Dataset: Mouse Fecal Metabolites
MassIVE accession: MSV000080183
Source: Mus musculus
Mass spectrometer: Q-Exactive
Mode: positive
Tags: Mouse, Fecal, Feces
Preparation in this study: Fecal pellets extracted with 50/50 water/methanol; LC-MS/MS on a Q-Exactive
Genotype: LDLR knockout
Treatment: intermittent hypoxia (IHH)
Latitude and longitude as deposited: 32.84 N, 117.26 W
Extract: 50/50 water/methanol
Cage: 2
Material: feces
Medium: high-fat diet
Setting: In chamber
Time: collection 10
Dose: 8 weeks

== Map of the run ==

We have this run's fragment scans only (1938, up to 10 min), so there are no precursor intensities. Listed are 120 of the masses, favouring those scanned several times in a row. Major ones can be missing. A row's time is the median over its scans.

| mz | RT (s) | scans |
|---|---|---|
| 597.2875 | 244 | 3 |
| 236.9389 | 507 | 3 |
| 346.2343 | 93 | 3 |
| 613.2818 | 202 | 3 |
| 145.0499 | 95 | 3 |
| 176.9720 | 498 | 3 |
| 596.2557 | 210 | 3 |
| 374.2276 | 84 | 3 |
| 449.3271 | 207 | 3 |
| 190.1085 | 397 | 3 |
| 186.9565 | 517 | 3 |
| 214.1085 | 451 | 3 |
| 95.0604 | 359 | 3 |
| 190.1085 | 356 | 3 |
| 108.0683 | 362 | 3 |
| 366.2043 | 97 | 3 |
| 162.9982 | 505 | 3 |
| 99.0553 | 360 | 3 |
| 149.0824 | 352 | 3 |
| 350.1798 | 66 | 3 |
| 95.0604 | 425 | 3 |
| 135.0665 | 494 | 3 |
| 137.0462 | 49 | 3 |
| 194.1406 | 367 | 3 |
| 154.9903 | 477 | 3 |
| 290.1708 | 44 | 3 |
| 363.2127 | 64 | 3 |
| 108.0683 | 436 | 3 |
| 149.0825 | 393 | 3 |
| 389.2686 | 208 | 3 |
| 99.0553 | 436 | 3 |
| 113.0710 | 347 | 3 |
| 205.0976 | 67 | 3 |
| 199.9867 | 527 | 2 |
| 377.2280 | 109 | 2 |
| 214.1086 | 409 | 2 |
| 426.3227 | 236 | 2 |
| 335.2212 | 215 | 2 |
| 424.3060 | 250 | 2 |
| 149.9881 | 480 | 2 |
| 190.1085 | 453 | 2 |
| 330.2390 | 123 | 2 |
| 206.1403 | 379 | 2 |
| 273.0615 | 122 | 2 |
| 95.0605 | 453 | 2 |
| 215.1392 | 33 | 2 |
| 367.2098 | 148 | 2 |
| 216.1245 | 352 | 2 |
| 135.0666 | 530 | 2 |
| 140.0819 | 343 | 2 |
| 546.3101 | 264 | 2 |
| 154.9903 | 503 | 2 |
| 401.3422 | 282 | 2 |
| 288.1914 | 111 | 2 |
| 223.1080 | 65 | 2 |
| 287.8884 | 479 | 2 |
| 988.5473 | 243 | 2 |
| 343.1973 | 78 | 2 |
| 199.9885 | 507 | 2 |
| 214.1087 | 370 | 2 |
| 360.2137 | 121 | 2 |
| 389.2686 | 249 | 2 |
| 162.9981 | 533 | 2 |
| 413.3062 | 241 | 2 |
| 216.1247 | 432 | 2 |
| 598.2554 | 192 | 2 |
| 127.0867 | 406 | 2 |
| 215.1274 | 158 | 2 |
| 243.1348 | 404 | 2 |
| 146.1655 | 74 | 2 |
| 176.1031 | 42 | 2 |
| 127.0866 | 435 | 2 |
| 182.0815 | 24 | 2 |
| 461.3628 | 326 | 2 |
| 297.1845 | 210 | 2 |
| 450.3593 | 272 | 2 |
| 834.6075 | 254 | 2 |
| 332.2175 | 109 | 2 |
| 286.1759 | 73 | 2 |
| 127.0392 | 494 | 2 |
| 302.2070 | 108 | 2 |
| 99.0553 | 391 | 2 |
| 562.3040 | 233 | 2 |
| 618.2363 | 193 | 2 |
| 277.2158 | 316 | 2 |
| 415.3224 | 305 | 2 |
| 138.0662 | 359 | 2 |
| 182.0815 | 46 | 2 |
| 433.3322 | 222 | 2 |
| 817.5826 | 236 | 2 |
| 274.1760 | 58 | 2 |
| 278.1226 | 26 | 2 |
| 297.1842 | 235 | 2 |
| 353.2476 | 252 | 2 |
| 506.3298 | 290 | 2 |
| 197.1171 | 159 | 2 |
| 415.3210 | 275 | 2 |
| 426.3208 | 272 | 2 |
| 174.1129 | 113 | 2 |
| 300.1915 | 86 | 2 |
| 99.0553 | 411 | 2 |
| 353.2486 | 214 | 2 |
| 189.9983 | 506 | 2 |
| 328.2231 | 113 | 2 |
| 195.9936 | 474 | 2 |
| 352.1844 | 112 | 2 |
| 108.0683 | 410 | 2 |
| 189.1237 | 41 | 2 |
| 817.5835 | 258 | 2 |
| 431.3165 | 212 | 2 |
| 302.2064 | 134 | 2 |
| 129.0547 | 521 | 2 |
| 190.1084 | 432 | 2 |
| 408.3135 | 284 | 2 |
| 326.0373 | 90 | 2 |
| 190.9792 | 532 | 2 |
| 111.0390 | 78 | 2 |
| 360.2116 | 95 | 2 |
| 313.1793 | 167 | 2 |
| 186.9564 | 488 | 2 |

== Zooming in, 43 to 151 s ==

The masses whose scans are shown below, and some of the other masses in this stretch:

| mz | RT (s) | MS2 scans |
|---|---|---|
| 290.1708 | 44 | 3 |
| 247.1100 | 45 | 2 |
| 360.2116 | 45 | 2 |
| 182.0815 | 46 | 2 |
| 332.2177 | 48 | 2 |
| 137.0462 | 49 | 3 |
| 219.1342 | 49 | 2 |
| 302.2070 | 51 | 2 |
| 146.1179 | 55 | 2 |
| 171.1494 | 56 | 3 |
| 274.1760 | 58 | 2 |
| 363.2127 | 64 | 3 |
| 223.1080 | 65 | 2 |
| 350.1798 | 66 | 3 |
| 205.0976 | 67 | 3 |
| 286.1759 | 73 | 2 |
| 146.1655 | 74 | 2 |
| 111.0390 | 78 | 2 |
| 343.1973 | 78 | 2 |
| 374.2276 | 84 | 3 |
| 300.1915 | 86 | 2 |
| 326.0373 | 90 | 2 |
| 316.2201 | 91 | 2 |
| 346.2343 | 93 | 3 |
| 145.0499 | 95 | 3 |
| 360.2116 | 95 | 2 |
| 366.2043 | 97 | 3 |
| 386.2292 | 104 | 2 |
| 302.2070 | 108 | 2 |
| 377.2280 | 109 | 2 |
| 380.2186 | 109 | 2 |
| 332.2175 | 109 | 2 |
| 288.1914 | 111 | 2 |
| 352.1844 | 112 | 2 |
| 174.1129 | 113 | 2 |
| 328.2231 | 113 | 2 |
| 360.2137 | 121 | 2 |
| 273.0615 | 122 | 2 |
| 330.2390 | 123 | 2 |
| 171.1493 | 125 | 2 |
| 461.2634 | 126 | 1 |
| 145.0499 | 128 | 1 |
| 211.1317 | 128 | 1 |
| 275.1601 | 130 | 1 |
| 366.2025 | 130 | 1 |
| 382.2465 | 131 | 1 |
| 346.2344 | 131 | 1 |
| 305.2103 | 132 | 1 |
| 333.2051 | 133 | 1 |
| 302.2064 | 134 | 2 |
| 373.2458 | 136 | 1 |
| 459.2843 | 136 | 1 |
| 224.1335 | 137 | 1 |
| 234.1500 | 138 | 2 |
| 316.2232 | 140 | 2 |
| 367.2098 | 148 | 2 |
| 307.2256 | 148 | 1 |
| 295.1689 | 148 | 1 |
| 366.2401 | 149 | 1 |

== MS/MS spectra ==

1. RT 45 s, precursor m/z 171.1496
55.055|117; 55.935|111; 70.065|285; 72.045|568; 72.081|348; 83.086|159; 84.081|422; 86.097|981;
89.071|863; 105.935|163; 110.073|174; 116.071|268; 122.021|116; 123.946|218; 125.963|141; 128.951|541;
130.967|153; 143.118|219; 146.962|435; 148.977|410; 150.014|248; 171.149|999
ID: Likely formula C9H18N2O ([M+H]+, ion C9H19N2O+).
Annotated peaks:
  m/z 171.149 precursor
  m/z 143.118 C7H15N2O+
  m/z 89.071 C3H9N2O+
  m/z 86.097 C5H12N+
  m/z 84.081 C5H10N+
  m/z 83.086 C6H11+
  m/z 72.081 C4H10N+
  m/z 72.045 C3H6NO+
  m/z 70.065 C4H8N+
  m/z 55.055 C4H7+

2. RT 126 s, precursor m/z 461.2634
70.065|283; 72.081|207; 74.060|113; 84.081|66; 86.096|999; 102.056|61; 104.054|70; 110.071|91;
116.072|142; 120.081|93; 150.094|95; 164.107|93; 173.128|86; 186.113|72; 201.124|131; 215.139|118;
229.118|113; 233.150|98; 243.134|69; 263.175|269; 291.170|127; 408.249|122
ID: Likely formula C20H36N4O8 ([M+H]+, ion C20H37N4O8+). A better scan would help confirm this.
Annotated peaks:
  m/z 263.175 C15H23N2O2+
  m/z 243.134 C11H19N2O4+
  m/z 233.150 C10H21N2O4+
  m/z 229.118 C10H17N2O4+
  m/z 215.139 C10H19N2O3+
  m/z 201.124 C9H17N2O3+
  m/z 186.113 C9H16NO3+
  m/z 173.128 C8H17N2O2+
  m/z 164.107 C10H14NO+
  m/z 120.081 C8H10N+
  m/z 110.071 C5H8N3+
  m/z 102.056 C4H8NO2+
  m/z 86.096 C5H12N+
  m/z 84.081 C5H10N+
  m/z 74.060 C3H8NO+
  m/z 72.081 C4H10N+
  m/z 70.065 C4H8N+

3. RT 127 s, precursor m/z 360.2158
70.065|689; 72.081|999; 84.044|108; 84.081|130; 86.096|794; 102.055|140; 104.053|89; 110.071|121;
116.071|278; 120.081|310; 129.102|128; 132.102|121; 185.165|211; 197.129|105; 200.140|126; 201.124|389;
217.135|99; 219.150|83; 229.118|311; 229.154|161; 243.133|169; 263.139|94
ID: Likely formula C16H29N3O6 ([M+H]+, ion C16H30N3O6+).
Annotated peaks:
  m/z 263.139 C14H19N2O3+
  m/z 243.133 C11H19N2O4+
  m/z 229.154 C11H21N2O3+
  m/z 229.118 C10H17N2O4+
  m/z 219.150 C13H19N2O+
  m/z 217.135 C13H17N2O+
  m/z 201.124 C9H17N2O3+
  m/z 200.140 C9H18N3O2+
  m/z 197.129 C10H17N2O2+
  m/z 185.165 C10H21N2O+
  m/z 132.102 C6H14NO2+
  m/z 129.102 C6H13N2O+
  m/z 120.081 C8H10N+
  m/z 116.071 C5H10NO2+
  m/z 110.071 C5H8N3+
  m/z 102.055 C4H8NO2+
  m/z 86.096 C5H12N+
  m/z 84.081 C5H10N+
  m/z 84.044 C4H6NO+
  m/z 72.081 C4H10N+
  m/z 70.065 C4H8N+
Chance of each structure for C16H29N3O6 [M+H]+:
  Val-Glu-Ile, CCC(C)C(NC(=O)C(CCC(=O)O)NC(=O)C(N)C(C)C)C(=O)O (0.07)
  Glu-Val-Ile, CCC(C)C(NC(=O)C(NC(=O)C(N)CCC(=O)O)C(C)C)C(=O)O (0.03)
  not listed (0.90)

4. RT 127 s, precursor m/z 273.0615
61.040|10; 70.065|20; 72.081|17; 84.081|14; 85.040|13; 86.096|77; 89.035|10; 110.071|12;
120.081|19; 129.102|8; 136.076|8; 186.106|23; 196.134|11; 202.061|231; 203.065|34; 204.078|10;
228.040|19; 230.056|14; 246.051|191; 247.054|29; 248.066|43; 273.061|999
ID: Likely formula C12H8N4O4 ([M+H]+, ion C12H9N4O4+). Class: Pteridines and derivatives.
Annotated peaks:
  m/z 273.061 precursor
  m/z 246.051 C11H8N3O4+
  m/z 230.056 C11H8N3O3+
  m/z 228.040 C11H6N3O3+
  m/z 202.061 C10H8N3O2+
Chance of each structure for C12H8N4O4 [M+H]+:
  5-methyl-[1,3]benzodioxolo[5,6-g]pteridine-7,9-dione, Cn1c2nc(=O)[nH]c(=O)c-2nc2cc3c(cc21)OCO3 (0.11)
  7-methyl-2,4-dioxo-1H-benzo[g]pteridine-8-carboxylic acid, Cc1cc2nc3c(=O)[nH]c(=O)[nH]c3nc2cc1C(=O)O (0.08)
  8-methyl-2,4-dioxo-1H-benzo[g]pteridine-7-carboxylic acid, Cc1cc2nc3[nH]c(=O)[nH]c(=O)c3nc2cc1C(=O)O (0.07)
  not listed (0.74)

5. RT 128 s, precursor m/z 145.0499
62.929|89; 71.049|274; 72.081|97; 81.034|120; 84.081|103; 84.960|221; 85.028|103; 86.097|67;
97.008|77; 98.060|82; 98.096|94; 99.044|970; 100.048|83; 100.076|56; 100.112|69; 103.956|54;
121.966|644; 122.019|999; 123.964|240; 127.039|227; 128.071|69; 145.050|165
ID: Precursor loses H2O to 127.039, CH2O2 to 99.044, CH2O2 + H2O to 81.034, C2H2O3 to 71.049. Fragments with one fitting formula: 85.028 C4H5O2+.

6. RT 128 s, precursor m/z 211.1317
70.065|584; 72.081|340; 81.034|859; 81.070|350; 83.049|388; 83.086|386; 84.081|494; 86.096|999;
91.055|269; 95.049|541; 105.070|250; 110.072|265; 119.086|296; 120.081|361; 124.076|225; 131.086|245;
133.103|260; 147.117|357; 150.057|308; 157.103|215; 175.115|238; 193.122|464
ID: Precursor loses H2O to 193.122. Fragments with one fitting formula: 147.117 C11H15+, 119.086 C9H11+, 105.070 C8H9+, 86.096 C5H12N+, 83.086 C6H11+, 81.070 C6H9+, 72.081 C4H10N+. Possible markers: 86.096 (leucine or isoleucine immonium).

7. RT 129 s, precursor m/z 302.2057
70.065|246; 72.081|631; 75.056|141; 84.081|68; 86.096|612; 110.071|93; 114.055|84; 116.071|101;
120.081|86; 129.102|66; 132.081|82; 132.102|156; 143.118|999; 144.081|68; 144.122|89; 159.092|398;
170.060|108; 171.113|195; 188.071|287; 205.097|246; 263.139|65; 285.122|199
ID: Likely formula C14H27N3O4 ([M+H]+, ion C14H28N3O4+). A better scan would help confirm this.
Annotated peaks:
  m/z 171.113 C8H15N2O2+
  m/z 159.092 C10H11N2+
  m/z 144.081 C10H10N+
  m/z 143.118 C7H15N2O+
  m/z 132.102 C6H14NO2+
  m/z 132.081 C9H10N+
  m/z 129.102 C6H13N2O+
  m/z 120.081 C8H10N+
  m/z 116.071 C5H10NO2+
  m/z 114.055 C5H8NO2+
  m/z 110.071 C5H8N3+
  m/z 86.096 C5H12N+
  m/z 84.081 C5H10N+
  m/z 75.056 C2H7N2O+
  m/z 72.081 C4H10N+
  m/z 70.065 C4H8N+

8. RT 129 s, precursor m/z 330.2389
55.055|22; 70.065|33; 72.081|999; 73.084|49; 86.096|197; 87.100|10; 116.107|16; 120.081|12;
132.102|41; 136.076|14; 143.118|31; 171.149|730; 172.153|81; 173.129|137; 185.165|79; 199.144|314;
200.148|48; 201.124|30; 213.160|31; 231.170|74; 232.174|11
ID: Likely formula C16H31N3O4 ([M+H]+, ion C16H32N3O4+).
Annotated peaks:
  m/z 231.170 C11H23N2O3+
  m/z 199.144 C10H19N2O2+
  m/z 185.165 C10H21N2O+
  m/z 173.129 C8H17N2O2+
  m/z 171.149 C9H19N2O+
  m/z 132.102 C6H14NO2+
  m/z 86.096 C5H12N+
  m/z 72.081 C4H10N+
Chance of each structure for C16H31N3O4 [M+H]+:
  Val-Val-Leu, CC(C)CC(NC(=O)C(NC(=O)C(N)C(C)C)C(C)C)C(=O)O (0.29)
  Val-Val-Ile, CCC(C)C(NC(=O)C(NC(=O)C(N)C(C)C)C(C)C)C(=O)O (0.18)
  not listed (0.53)

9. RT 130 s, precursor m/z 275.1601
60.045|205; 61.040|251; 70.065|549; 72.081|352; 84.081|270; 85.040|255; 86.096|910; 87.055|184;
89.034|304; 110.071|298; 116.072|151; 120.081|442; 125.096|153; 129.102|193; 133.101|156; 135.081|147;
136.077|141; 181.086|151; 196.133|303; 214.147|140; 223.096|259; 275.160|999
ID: Likely formula C12H22N2O5 ([M+H]+, ion C12H23N2O5+). Class: Carboxylic acids and derivatives.
Annotated peaks:
  m/z 275.160 precursor
  m/z 196.133 C11H18NO2+
  m/z 181.086 C10H13O3+
  m/z 135.081 C9H11O+
  m/z 133.101 C10H13+
  m/z 129.102 C6H13N2O+
  m/z 125.096 C8H13O+
  m/z 120.081 C8H10N+
  m/z 89.034 C2H5N2O2+
  m/z 87.055 C3H7N2O+
  m/z 86.096 C5H12N+
  m/z 85.040 C3H5N2O+
  m/z 84.081 C5H10N+
  m/z 72.081 C4H10N+
  m/z 70.065 C4H8N+
  m/z 60.045 C2H6NO+

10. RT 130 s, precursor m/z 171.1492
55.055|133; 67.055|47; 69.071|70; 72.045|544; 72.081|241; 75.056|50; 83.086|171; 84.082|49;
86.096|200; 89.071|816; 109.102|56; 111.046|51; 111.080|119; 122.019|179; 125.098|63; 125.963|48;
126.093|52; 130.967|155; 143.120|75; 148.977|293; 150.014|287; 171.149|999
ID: [M+H]+ of C9H18N2O; best candidate, uncertain: 3-Cyclohexyl-1,1-dimethylurea, CN(C)C(=O)NC1CCCCC1.
Annotated peaks:
  m/z 171.149 precursor
  m/z 111.080 C7H11O+
  m/z 109.102 C8H13+
  m/z 89.071 C3H9N2O+
  m/z 86.096 C5H12N+
  m/z 84.082 C5H10N+
  m/z 83.086 C6H11+
  m/z 75.056 C2H7N2O+
  m/z 72.081 C4H10N+
  m/z 72.045 C3H6NO+
  m/z 69.071 C5H9+
  m/z 67.055 C5H7+
  m/z 55.055 C4H7+
Chance of each structure for C9H18N2O [M+H]+:
  3-Cyclohexyl-1,1-dimethylurea, CN(C)C(=O)NC1CCCCC1 (0.60)
  not listed (0.40)

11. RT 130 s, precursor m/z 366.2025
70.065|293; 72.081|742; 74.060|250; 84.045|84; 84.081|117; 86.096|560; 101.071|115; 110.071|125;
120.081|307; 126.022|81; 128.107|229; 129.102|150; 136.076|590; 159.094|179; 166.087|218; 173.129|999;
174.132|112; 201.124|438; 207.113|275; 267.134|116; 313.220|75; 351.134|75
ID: [M+H]+ of C18H27N3O5; a weak lead is Ala-Tyr-Ile, CCC(C)C(NC(=O)C(Cc1ccc(O)cc1)NC(=O)C(C)N)C(=O)O or something close to it.
Annotated peaks:
  m/z 267.134 C13H19N2O4+
  m/z 207.113 C11H15N2O2+
  m/z 201.124 C9H17N2O3+
  m/z 173.129 C8H17N2O2+
  m/z 166.087 C9H12NO2+
  m/z 136.076 C8H10NO+
  m/z 129.102 C6H13N2O+
  m/z 128.107 C7H14NO+
  m/z 120.081 C8H10N+
  m/z 110.071 C5H8N3+
  m/z 101.071 C4H9N2O+
  m/z 86.096 C5H12N+
  m/z 84.081 C5H10N+
  m/z 84.045 C4H6NO+
  m/z 74.060 C3H8NO+
  m/z 72.081 C4H10N+
  m/z 70.065 C4H8N+

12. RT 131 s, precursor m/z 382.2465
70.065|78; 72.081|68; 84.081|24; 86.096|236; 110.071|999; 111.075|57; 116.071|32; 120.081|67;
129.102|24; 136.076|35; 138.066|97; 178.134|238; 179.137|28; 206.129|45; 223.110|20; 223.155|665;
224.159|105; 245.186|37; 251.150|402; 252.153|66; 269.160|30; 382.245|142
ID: Likely formula C18H31N5O4 ([M+H]+, ion C18H32N5O4+). Class: Polypeptides.
Annotated peaks:
  m/z 382.245 precursor
  m/z 251.150 C12H19N4O2+
  m/z 223.155 C11H19N4O+
  m/z 206.129 C11H16N3O+
  m/z 178.134 C10H16N3+
  m/z 138.066 C6H8N3O+
  m/z 120.081 C8H10N+
  m/z 110.071 C5H8N3+
  m/z 86.096 C5H12N+
  m/z 72.081 C4H10N+
  m/z 70.065 C4H8N+
Chance of each structure for C18H31N5O4 [M+H]+:
  CC(C)CC(NC(=O)C(CC(C)C)NC(=O)C(N)Cc1cnc[nH]1)C(=O)O (0.16)
  CCC(C)C(NC(=O)C(CC(C)C)NC(=O)C(N)Cc1cnc[nH]1)C(=O)O (0.08)
  CCC(C)C(NC(=O)C(NC(=O)C(N)Cc1cnc[nH]1)C(C)CC)C(=O)O (0.08)
  CCC(C)C(NC(=O)C(N)Cc1cnc[nH]1)C(=O)NC(CC(C)C)C(=O)O (0.06)
  not listed (0.62)

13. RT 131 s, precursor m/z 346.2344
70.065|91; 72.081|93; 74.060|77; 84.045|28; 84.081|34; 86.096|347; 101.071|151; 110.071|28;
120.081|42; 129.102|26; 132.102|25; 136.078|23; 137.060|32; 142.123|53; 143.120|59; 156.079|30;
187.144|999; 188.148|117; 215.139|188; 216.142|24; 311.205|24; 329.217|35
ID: Likely formula C16H31N3O5 ([M+H]+, ion C16H32N3O5+). Class: Polypeptides.
Annotated peaks:
  m/z 215.139 C10H19N2O3+
  m/z 187.144 C9H19N2O2+
  m/z 142.123 C8H16NO+
  m/z 120.081 C8H10N+
  m/z 101.071 C4H9N2O+
  m/z 86.096 C5H12N+
  m/z 74.060 C3H8NO+
  m/z 72.081 C4H10N+
  m/z 70.065 C4H8N+
Chance of each structure for C16H31N3O5 [M+H]+:
  Thr-Ile-Ile, CCC(C)C(NC(=O)C(NC(=O)C(N)C(C)O)C(C)CC)C(=O)O (0.13)
  Thr-Ile-Leu, CCC(C)C(NC(=O)C(N)C(C)O)C(=O)NC(CC(C)C)C(=O)O (0.07)
  Thr-Leu-Ile, CCC(C)C(NC(=O)C(CC(C)C)NC(=O)C(N)C(C)O)C(=O)O (0.05)
  not listed (0.75)

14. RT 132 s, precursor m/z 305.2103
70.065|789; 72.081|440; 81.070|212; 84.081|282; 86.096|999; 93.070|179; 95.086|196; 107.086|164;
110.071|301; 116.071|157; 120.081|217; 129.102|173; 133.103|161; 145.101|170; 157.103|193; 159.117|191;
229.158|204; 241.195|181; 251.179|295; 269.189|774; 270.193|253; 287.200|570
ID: Precursor loses H2O to 287.200, 2 H2O to 269.189, 3 H2O to 251.179, CH2O2 + H2O to 241.195. Fragments with one fitting formula: 159.117 C12H15+, 145.101 C11H13+, 107.086 C8H11+, 95.086 C7H11+, 93.070 C7H9+, 86.096 C5H12N+, 84.081 C5H10N+, 81.070 C6H9+, 72.081 C4H10N+, 70.065 C4H8N+. Possible markers: 86.096 (leucine or isoleucine immonium), 84.081 (lysine or pipecolate immonium), 70.065 (proline immonium).

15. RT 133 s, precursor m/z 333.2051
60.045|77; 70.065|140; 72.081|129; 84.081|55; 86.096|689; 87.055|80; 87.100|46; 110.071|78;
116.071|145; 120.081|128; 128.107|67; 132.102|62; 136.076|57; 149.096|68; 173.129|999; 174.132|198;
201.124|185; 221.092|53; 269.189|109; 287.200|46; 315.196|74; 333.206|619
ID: Precursor loses CH2O2 + H2O to 269.189. Fragments with one fitting formula: 120.081 C8H10N+, 116.071 C5H10NO2+, 87.055 C3H7N2O+, 86.096 C5H12N+, 84.081 C5H10N+, 72.081 C4H10N+, 70.065 C4H8N+, 60.045 C2H6NO+. Possible markers: 86.096 (leucine or isoleucine immonium).

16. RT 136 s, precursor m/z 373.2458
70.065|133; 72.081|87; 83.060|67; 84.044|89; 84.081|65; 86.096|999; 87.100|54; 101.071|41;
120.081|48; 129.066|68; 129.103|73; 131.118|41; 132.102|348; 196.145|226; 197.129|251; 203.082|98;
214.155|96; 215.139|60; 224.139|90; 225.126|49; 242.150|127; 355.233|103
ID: [M+H]+ of C17H32N4O5; a weak lead is Gln-Leu-Ile, CCC(C)C(NC(=O)C(CC(C)C)NC(=O)C(N)CCC(N)=O)C(=O)O or something close to it.
Annotated peaks:
  m/z 355.233 C17H31N4O4+
  m/z 242.150 C11H20N3O3+
  m/z 224.139 C11H18N3O2+
  m/z 215.139 C10H19N2O3+
  m/z 214.155 C10H20N3O2+
  m/z 203.082 C11H11N2O2+
  m/z 197.129 C10H17N2O2+
  m/z 196.145 C10H18N3O+
  m/z 132.102 C6H14NO2+
  m/z 131.118 C6H15N2O+
  m/z 129.103 C6H13N2O+
  m/z 129.066 C5H9N2O2+
  m/z 120.081 C8H10N+
  m/z 101.071 C4H9N2O+
  m/z 86.096 C5H12N+
  m/z 84.081 C5H10N+
  m/z 84.044 C4H6NO+
  m/z 83.060 C4H7N2+
  m/z 72.081 C4H10N+
  m/z 70.065 C4H8N+

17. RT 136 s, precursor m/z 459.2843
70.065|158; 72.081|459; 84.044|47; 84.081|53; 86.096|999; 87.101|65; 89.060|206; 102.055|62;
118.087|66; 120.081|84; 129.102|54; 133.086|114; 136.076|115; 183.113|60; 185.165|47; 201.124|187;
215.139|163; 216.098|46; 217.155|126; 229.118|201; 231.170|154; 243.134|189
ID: Ion formula probably C21H39N4O7+. A better scan would help confirm this.
Annotated peaks:
  m/z 243.134 C11H19N2O4+
  m/z 231.170 C11H23N2O3+
  m/z 229.118 C10H17N2O4+
  m/z 217.155 C10H21N2O3+
  m/z 216.098 C8H14N3O4+
  m/z 215.139 C10H19N2O3+
  m/z 201.124 C9H17N2O3+
  m/z 185.165 C10H21N2O+
  m/z 183.113 C9H15N2O2+
  m/z 136.076 C8H10NO+
  m/z 133.086 C6H13O3+
  m/z 129.102 C6H13N2O+
  m/z 120.081 C8H10N+
  m/z 118.087 C5H12NO2+
  m/z 102.055 C4H8NO2+
  m/z 89.060 C4H9O2+
  m/z 86.096 C5H12N+
  m/z 84.081 C5H10N+
  m/z 84.044 C4H6NO+
  m/z 72.081 C4H10N+
  m/z 70.065 C4H8N+

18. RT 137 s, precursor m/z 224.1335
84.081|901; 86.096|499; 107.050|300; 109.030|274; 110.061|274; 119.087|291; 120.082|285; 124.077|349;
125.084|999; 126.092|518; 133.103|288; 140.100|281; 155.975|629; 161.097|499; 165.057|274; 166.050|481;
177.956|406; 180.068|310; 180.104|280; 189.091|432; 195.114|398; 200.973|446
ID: Unknown.

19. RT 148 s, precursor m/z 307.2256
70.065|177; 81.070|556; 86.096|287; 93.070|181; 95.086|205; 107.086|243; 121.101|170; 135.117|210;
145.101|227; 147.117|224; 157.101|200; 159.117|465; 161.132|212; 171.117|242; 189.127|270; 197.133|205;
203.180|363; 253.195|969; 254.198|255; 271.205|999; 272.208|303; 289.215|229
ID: Precursor loses H2O to 289.215, 2 H2O to 271.205, 3 H2O to 253.195. Fragments with one fitting formula: 161.132 C12H17+, 159.117 C12H15+, 147.117 C11H15+, 145.101 C11H13+, 135.117 C10H15+, 121.101 C9H13+, 107.086 C8H11+, 95.086 C7H11+, 93.070 C7H9+, 86.096 C5H12N+, 81.070 C6H9+, 70.065 C4H8N+. Possible markers: 86.096 (leucine or isoleucine immonium), 70.065 (proline immonium).

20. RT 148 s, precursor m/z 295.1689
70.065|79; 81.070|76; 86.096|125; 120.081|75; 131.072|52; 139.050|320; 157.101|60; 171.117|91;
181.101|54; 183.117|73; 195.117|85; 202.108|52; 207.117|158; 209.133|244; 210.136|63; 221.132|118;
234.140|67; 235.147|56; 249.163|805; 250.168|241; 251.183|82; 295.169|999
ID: Tentative formulas, best first: C12H27N2O4S+, score 0.09. Precursor loses CH2O2 to 249.163. Fragments with one fitting formula: 171.117 C13H15+, 157.101 C12H13+, 120.081 C8H10N+, 86.096 C5H12N+, 81.070 C6H9+, 70.065 C4H8N+. Possible markers: 86.096 (leucine or isoleucine immonium).

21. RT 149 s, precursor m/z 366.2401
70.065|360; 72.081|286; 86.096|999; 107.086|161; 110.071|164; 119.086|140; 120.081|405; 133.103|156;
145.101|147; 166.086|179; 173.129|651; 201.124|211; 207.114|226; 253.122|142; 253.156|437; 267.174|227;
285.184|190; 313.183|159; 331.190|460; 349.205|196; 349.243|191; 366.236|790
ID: Fragments with one fitting formula: 145.101 C11H13+, 120.081 C8H10N+, 119.086 C9H11+, 107.086 C8H11+, 86.096 C5H12N+, 72.081 C4H10N+, 70.065 C4H8N+. Possible markers: 120.081 (phenylalanine immonium), 86.096 (leucine or isoleucine immonium), 70.065 (proline immonium).

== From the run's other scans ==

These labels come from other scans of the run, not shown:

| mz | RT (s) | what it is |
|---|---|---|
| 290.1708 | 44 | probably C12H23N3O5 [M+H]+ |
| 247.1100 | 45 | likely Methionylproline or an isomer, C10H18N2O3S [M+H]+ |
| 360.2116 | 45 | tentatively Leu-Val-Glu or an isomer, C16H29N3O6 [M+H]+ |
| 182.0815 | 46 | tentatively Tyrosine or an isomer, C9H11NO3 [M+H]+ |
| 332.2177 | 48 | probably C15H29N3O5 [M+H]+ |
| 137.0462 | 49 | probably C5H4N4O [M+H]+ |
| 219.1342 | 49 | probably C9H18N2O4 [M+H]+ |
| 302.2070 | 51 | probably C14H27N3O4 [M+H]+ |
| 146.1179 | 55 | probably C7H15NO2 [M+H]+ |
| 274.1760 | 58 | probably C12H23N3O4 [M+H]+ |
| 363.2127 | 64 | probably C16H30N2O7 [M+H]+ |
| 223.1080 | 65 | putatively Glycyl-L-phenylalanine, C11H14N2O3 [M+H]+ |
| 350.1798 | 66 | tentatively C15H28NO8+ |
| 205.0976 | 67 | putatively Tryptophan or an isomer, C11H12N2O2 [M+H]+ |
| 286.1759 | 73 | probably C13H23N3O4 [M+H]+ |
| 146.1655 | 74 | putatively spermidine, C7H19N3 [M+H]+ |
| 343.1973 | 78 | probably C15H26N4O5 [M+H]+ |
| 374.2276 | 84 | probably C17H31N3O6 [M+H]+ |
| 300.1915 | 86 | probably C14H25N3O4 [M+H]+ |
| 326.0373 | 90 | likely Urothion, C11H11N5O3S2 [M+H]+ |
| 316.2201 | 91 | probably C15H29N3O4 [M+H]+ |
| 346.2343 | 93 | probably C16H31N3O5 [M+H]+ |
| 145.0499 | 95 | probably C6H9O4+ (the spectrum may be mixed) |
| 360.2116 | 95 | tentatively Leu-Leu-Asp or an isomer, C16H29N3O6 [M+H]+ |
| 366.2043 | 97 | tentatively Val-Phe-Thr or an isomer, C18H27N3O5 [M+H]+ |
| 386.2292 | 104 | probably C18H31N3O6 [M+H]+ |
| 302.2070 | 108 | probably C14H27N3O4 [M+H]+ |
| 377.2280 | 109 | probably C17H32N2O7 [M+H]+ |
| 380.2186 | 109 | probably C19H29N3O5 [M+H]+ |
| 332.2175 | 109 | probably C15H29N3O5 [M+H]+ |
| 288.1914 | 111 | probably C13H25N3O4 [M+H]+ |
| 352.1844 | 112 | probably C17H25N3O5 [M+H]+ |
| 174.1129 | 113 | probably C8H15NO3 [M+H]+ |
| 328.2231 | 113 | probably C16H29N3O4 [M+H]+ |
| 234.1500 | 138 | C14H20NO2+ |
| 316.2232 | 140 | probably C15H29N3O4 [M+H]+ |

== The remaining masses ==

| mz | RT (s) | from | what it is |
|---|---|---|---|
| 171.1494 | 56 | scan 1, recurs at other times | probably C9H18N2O [M+H]+ (perhaps background, or a peak's tail) |
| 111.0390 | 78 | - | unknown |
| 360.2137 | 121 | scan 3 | probably C16H29N3O6 [M+H]+ |
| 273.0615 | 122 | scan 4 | probably C12H8N4O4 [M+H]+ |
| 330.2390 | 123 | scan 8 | probably C16H31N3O4 [M+H]+ |
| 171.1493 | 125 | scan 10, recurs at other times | tentatively 3-Cyclohexyl-1,1-dimethylurea, C9H18N2O [M+H]+ (perhaps background, or a peak's tail) |
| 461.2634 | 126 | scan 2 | probably C20H36N4O8 [M+H]+ |
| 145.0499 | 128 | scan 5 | unknown |
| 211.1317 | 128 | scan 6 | unknown |
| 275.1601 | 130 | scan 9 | probably C12H22N2O5 [M+H]+ |
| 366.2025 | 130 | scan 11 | tentatively Ala-Tyr-Ile or an isomer, C18H27N3O5 [M+H]+ |
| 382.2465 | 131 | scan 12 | probably C18H31N5O4 [M+H]+ |
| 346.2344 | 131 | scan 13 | probably C16H31N3O5 [M+H]+ |
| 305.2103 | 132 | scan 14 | unknown |
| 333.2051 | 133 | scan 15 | unknown |
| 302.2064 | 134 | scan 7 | probably C14H27N3O4 [M+H]+ |
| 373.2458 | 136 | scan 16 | tentatively Gln-Leu-Ile or an isomer, C17H32N4O5 [M+H]+ |
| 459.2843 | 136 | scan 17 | tentatively C21H39N4O7+ |
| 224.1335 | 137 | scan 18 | unknown |
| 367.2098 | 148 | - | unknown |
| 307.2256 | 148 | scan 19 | unknown |
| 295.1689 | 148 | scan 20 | unknown |
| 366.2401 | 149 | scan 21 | unknown |